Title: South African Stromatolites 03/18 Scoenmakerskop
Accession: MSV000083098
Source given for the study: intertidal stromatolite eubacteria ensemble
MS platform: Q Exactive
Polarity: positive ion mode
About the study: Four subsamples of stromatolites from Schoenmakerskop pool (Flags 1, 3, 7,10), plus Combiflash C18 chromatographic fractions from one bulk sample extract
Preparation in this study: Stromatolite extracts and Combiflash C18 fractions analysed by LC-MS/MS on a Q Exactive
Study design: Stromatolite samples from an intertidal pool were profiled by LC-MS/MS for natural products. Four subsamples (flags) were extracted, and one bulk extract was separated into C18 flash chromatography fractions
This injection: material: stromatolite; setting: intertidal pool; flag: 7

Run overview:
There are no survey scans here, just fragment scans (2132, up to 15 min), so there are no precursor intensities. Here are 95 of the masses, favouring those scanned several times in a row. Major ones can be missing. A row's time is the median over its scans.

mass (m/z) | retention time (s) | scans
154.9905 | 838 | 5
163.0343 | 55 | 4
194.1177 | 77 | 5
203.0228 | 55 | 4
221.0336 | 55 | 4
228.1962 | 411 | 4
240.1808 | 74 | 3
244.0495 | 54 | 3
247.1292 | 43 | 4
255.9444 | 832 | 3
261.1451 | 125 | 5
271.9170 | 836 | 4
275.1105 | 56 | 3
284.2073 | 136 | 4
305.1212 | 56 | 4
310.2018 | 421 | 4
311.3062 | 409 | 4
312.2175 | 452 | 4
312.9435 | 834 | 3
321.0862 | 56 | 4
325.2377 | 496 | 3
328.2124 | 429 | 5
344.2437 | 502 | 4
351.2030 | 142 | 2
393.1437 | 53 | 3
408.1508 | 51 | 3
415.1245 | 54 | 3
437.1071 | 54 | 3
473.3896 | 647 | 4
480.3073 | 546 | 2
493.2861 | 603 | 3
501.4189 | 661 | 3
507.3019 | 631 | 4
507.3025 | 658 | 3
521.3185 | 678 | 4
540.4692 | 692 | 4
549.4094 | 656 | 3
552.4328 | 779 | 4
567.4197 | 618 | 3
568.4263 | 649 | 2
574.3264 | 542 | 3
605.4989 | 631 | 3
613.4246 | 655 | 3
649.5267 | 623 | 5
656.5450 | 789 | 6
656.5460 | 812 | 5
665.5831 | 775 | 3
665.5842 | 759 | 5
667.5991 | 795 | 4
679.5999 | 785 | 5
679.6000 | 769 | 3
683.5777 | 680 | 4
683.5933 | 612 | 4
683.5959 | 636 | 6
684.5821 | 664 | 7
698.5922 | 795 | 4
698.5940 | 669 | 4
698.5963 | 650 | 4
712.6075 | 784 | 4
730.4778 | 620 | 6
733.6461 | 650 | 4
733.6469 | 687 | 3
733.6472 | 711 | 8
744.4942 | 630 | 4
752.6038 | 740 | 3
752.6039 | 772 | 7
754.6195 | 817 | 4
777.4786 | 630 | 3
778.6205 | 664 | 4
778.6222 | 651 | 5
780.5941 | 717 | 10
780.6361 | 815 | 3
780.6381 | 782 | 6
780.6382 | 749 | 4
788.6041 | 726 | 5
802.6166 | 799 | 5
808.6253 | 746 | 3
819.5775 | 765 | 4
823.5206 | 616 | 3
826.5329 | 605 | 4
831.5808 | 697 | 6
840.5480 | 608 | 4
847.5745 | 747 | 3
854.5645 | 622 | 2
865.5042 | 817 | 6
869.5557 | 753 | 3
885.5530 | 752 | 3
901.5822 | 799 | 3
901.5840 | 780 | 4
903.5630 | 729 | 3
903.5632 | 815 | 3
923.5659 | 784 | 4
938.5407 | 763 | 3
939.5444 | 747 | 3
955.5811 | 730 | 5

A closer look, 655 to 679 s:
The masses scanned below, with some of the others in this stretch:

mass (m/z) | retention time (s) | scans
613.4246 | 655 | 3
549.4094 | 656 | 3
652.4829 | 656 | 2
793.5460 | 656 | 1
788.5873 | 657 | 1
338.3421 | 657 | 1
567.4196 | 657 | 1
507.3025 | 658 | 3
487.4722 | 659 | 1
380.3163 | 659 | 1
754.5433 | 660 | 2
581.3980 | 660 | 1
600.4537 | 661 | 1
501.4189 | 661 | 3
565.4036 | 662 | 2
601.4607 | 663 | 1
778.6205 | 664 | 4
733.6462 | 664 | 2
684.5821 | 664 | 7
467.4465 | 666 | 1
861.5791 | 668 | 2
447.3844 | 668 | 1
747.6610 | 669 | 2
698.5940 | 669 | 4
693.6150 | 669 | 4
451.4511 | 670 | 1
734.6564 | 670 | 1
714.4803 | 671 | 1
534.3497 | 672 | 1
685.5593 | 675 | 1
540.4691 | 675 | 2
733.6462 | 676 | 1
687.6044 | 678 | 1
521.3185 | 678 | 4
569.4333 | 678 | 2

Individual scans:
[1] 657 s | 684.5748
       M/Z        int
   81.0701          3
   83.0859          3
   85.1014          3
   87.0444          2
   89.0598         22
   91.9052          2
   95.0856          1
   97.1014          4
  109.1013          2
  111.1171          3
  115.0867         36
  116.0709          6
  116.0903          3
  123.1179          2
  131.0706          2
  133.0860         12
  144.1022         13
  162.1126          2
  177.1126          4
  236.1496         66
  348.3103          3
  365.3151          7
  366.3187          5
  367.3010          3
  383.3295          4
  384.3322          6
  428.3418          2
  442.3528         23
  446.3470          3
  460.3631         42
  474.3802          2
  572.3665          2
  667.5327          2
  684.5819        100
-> Assigned product ions: 460.3631 C25H50NO6+, 442.3528 C25H48NO5+, 236.1496 C10H22NO5+, 144.1022 C7H14NO2+, 116.0709 C5H10NO2+, 97.1014 C7H13+. DGTS or DGTA betaine lipid; DGTS 30:0; C40H77NO7; [M+H]+.

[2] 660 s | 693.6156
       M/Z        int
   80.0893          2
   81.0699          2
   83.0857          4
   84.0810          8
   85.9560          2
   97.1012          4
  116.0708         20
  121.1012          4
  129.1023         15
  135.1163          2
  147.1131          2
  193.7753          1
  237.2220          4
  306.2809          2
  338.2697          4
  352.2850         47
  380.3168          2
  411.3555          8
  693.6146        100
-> Peaks explained: 352.2850 C21H38NO3+, 129.1023 C6H13N2O+, 116.0708 C5H10NO2+, 84.0810 C5H10N+. Ion C42H81N2O5+, likely [M+H]+ of C42H80N2O5; structure open. Estimated probability 0.88. Class: Carboxylic acids and derivatives.
Ranked candidates for C42H80N2O5 [M+H]+:
CCCCCCCCC=CCCCCCCCC(=O)OC(CCCCCCCCCC)CCCCCCCC(=O)NC(CCCN)C(=O)O, p=14%
CCCCCCCCC=CCCCCCCCC(=O)OC(CCCCCCCCCCCCCCCC)CC(=O)NC(CCCN)C(=O)O (in silico), p=7%
CCCCCCCCCCCCCCCC(CC(=O)NC(CCCN)C(=O)O)OC(=O)CCCCCCCCCC1CC1CCCCCC, p=5%
none of these, p=74%

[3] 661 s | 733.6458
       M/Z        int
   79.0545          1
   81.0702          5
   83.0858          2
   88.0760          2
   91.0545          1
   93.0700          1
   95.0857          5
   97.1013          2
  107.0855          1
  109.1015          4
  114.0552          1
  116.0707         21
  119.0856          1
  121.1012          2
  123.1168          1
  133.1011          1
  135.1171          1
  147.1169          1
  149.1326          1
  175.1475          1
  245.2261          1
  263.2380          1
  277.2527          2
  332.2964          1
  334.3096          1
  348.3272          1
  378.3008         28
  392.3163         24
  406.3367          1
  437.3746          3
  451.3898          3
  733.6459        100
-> Ion formula probably C45H85N2O5+. This scan alone may not settle the call. Estimated probability 0.75.

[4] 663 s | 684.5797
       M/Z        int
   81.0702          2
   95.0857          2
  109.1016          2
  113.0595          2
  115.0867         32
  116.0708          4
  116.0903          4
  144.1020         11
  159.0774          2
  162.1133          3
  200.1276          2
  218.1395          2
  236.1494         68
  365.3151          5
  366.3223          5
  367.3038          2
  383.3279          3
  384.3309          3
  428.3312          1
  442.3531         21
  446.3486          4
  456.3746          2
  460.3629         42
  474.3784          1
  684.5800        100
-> Peaks explained: 460.3629 C25H50NO6+, 446.3486 C24H48NO6+, 442.3531 C25H48NO5+, 236.1494 C10H22NO5+, 144.1020 C7H14NO2+, 116.0708 C5H10NO2+. DGTS 30:0, C40H77NO7, [M+H]+; DGTS or DGTA betaine lipid by its class-specific fragments.

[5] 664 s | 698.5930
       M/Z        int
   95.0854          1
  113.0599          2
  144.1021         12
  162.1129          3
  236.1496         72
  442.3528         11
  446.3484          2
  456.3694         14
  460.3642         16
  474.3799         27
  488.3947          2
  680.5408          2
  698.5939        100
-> Assigned ions: 474.3799 C26H52NO6+, 460.3642 C25H50NO6+, 456.3694 C26H50NO5+, 236.1496 C10H22NO5+. Fragments are those of a DGTS or DGTA betaine lipid. Mass fits DGTS 31:0, C41H79NO7, as [M+H]+. Sum composition; the individual chains are not resolved.

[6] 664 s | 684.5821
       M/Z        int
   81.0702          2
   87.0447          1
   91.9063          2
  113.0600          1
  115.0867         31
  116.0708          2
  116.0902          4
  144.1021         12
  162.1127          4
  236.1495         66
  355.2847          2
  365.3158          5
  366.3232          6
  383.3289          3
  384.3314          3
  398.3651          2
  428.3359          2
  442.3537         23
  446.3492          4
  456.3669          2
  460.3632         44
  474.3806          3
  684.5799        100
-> Fragment formulas: 460.3632 C25H50NO6+, 446.3492 C24H48NO6+, 442.3537 C25H48NO5+, 236.1495 C10H22NO5+, 162.1127 C7H16NO3+, 144.1021 C7H14NO2+. Ion C40H78NO7+, likely [M+H]+ of C40H77NO7; structure open. Estimated probability 0.96. Class: Glycerolipids.

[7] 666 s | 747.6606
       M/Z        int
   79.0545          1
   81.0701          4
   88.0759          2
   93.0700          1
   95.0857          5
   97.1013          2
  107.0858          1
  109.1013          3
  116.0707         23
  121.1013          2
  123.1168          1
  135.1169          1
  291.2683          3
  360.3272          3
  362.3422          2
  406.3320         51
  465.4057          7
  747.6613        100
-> Low-mass fragments fit 116.0707 C5H10NO2+, 109.1013 C8H13+, 95.0857 C7H11+, 81.0701 C6H9+. Formula candidates: C46H87N2O5+ 0.40.

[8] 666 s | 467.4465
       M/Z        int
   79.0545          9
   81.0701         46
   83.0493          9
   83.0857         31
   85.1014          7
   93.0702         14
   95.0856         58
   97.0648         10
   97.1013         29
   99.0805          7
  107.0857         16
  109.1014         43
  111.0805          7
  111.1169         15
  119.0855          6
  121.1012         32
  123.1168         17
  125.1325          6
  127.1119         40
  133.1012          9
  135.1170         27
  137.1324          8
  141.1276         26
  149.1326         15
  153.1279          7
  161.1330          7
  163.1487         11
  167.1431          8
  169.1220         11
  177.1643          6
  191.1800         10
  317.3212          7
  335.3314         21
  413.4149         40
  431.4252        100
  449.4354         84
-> Fragments: 449.4354 C30H57O2+, 431.4252 C30H55O+. Ion C30H59O3+, likely [M+H]+ of C30H58O3; structure open. Estimated probability 0.78. Class: Fatty Acyls.

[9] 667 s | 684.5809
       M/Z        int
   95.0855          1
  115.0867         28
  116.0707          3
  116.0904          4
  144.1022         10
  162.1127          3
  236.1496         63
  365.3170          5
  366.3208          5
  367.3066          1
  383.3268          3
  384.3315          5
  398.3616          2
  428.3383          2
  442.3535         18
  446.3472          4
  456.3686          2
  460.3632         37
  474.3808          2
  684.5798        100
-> Assigned ions: 460.3632 C25H50NO6+, 442.3535 C25H48NO5+, 236.1496 C10H22NO5+, 144.1022 C7H14NO2+. Lipid: DGTS 30:0 (C40H77NO7, [M+H]+).

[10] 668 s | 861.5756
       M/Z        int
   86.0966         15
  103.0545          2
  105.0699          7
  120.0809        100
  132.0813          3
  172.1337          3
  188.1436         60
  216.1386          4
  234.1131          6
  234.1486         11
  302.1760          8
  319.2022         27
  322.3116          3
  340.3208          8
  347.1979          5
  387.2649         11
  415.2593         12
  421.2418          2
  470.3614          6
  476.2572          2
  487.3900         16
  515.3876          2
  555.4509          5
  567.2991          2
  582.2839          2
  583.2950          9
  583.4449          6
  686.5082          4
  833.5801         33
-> Precursor loses CO to 833.5801. Peaks explained: 833.5801 C49H77N4O7+, 188.1436 C13H18N+, 120.0809 C8H10N+. Ion C50H77N4O8+, likely [M+H]+ of C50H76N4O8; structure open. Estimated probability 0.82. Class: Peptidomimetics.

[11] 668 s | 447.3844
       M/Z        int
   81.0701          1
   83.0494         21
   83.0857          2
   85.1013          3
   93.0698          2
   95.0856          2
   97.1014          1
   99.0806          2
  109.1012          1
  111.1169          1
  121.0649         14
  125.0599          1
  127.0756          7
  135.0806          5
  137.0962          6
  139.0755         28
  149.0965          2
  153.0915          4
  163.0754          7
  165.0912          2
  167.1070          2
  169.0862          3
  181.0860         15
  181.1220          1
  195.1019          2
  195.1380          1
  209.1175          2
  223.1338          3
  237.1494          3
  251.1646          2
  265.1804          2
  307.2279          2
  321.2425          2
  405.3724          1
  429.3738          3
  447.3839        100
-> Assigned product ions: 181.0860 C10H13O3+, 139.0755 C8H11O2+, 121.0649 C8H9O+, 83.0494 C5H7O+. The ion is C29H51O3+. Estimated probability 1.00.

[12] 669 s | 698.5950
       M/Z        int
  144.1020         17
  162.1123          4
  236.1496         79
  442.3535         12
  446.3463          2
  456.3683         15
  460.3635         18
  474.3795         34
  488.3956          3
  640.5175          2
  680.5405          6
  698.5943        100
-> Assigned ions: 474.3795 C26H52NO6+, 460.3635 C25H50NO6+, 236.1496 C10H22NO5+, 144.1020 C7H14NO2+. [M+H]+ of DGTS 31:0, C41H79NO7 (rule-based lipid annotation).

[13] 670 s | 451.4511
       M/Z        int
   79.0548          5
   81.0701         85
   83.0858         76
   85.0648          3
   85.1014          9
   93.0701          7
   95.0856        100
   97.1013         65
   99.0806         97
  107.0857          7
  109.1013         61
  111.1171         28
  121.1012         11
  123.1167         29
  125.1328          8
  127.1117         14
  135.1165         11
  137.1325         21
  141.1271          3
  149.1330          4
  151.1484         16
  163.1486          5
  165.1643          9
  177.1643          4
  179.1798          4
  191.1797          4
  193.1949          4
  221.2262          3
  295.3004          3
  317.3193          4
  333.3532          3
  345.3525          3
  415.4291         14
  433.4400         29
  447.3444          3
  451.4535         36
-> Peaks explained: 99.0806 C6H11O+, 95.0856 C7H11+. The ion is C30H59O2+. Estimated probability 0.99.

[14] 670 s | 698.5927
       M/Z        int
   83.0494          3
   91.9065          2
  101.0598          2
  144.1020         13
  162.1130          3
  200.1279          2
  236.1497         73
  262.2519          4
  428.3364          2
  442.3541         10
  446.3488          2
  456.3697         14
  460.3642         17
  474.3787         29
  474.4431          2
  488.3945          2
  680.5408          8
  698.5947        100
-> Assigned product ions: 474.3787 C26H52NO6+, 460.3642 C25H50NO6+, 456.3697 C26H50NO5+, 442.3541 C25H48NO5+, 236.1497 C10H22NO5+, 144.1020 C7H14NO2+. DGTS 31:0, C41H79NO7, [M+H]+; DGTS or DGTA betaine lipid by its class-specific fragments.

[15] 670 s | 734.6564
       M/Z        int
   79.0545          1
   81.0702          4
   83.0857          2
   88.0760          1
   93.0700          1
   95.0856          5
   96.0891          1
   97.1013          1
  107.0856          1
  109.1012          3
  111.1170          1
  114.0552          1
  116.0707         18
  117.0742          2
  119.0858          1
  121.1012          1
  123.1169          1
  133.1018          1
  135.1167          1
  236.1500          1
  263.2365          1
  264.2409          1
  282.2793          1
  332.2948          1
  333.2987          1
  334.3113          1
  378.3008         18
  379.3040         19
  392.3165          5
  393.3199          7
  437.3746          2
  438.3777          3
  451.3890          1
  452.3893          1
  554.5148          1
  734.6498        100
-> Low-mass fragments fit 116.0707 C5H10NO2+, 109.1012 C8H13+, 95.0856 C7H11+, 83.0857 C6H11+, 81.0702 C6H9+.

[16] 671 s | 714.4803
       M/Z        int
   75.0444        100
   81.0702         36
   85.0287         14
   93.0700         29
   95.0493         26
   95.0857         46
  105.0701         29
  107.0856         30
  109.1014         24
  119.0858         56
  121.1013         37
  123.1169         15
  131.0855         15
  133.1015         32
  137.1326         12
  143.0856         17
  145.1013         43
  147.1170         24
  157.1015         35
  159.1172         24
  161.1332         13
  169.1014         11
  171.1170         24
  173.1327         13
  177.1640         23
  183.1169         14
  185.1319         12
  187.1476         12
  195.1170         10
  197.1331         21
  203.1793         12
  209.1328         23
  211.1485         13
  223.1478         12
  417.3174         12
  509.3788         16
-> Formula candidates: C38H68NO11+ 0.58. If C38H68NO11+: fragment formulas: 145.1013 C11H13+, 119.0858 C9H11+, 95.0857 C7H11+, 75.0444 C3H7O2+.

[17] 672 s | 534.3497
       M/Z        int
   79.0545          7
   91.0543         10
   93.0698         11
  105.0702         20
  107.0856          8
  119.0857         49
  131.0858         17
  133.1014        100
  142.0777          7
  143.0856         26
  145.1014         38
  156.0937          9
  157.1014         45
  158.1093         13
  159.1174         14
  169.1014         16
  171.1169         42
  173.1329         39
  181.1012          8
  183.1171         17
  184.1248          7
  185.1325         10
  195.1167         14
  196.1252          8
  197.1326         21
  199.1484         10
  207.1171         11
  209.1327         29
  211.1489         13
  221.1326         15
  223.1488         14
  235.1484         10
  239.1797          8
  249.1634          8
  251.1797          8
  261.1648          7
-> Low-mass fragments fit 173.1329 C13H17+, 171.1169 C13H15+, 157.1014 C12H13+, 133.1014 C10H13+, 119.0857 C9H11+. Formula candidates: C35H49ClNO+ 0.11.

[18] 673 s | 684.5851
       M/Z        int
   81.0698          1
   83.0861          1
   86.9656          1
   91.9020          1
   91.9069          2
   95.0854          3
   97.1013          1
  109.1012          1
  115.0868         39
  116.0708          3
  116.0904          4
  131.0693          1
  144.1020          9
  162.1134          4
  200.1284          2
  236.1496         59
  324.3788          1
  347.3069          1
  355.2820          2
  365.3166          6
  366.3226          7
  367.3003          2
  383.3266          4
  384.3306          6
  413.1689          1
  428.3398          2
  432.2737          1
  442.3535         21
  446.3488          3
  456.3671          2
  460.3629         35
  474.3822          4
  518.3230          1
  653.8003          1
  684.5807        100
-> Low-mass fragments fit 144.1020 C7H14NO2+, 116.0708 C5H10NO2+, 115.0868 C5H11N2O+.

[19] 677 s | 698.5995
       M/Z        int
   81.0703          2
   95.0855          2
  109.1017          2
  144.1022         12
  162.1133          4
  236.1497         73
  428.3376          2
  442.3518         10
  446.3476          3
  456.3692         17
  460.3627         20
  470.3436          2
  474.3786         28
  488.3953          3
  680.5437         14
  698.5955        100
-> Low-mass fragments fit 162.1133 C7H16NO3+, 144.1022 C7H14NO2+.

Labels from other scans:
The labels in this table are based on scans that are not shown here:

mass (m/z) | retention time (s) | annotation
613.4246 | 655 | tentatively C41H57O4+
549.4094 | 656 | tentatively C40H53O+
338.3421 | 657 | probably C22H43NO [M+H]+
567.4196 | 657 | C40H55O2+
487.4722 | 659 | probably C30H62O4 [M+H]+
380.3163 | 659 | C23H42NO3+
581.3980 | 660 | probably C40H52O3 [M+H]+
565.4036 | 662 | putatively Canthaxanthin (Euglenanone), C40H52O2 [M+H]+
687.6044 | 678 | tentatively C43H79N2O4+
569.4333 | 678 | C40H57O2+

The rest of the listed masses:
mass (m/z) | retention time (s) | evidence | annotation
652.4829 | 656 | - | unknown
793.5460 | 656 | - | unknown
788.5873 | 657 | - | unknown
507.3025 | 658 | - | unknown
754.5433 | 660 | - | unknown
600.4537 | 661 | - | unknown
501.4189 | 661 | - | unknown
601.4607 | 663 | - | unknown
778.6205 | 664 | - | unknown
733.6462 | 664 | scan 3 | tentatively C45H85N2O5+
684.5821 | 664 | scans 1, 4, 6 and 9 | DGTS 30:0, C40H77NO7 [M+H]+
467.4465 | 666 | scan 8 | probably C30H58O3 [M+H]+
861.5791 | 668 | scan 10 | probably C50H76N4O8 [M+H]+
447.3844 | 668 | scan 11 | C29H51O3+
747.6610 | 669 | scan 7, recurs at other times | unknown (perhaps background, or a peak's tail)
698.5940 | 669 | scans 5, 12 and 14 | DGTS 31:0, C41H79NO7 [M+H]+
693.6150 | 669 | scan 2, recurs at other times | probably C42H80N2O5 [M+H]+ (perhaps background, or a peak's tail)
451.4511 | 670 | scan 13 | C30H59O2+
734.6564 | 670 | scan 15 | unknown
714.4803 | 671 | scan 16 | unknown
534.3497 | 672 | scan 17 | unknown
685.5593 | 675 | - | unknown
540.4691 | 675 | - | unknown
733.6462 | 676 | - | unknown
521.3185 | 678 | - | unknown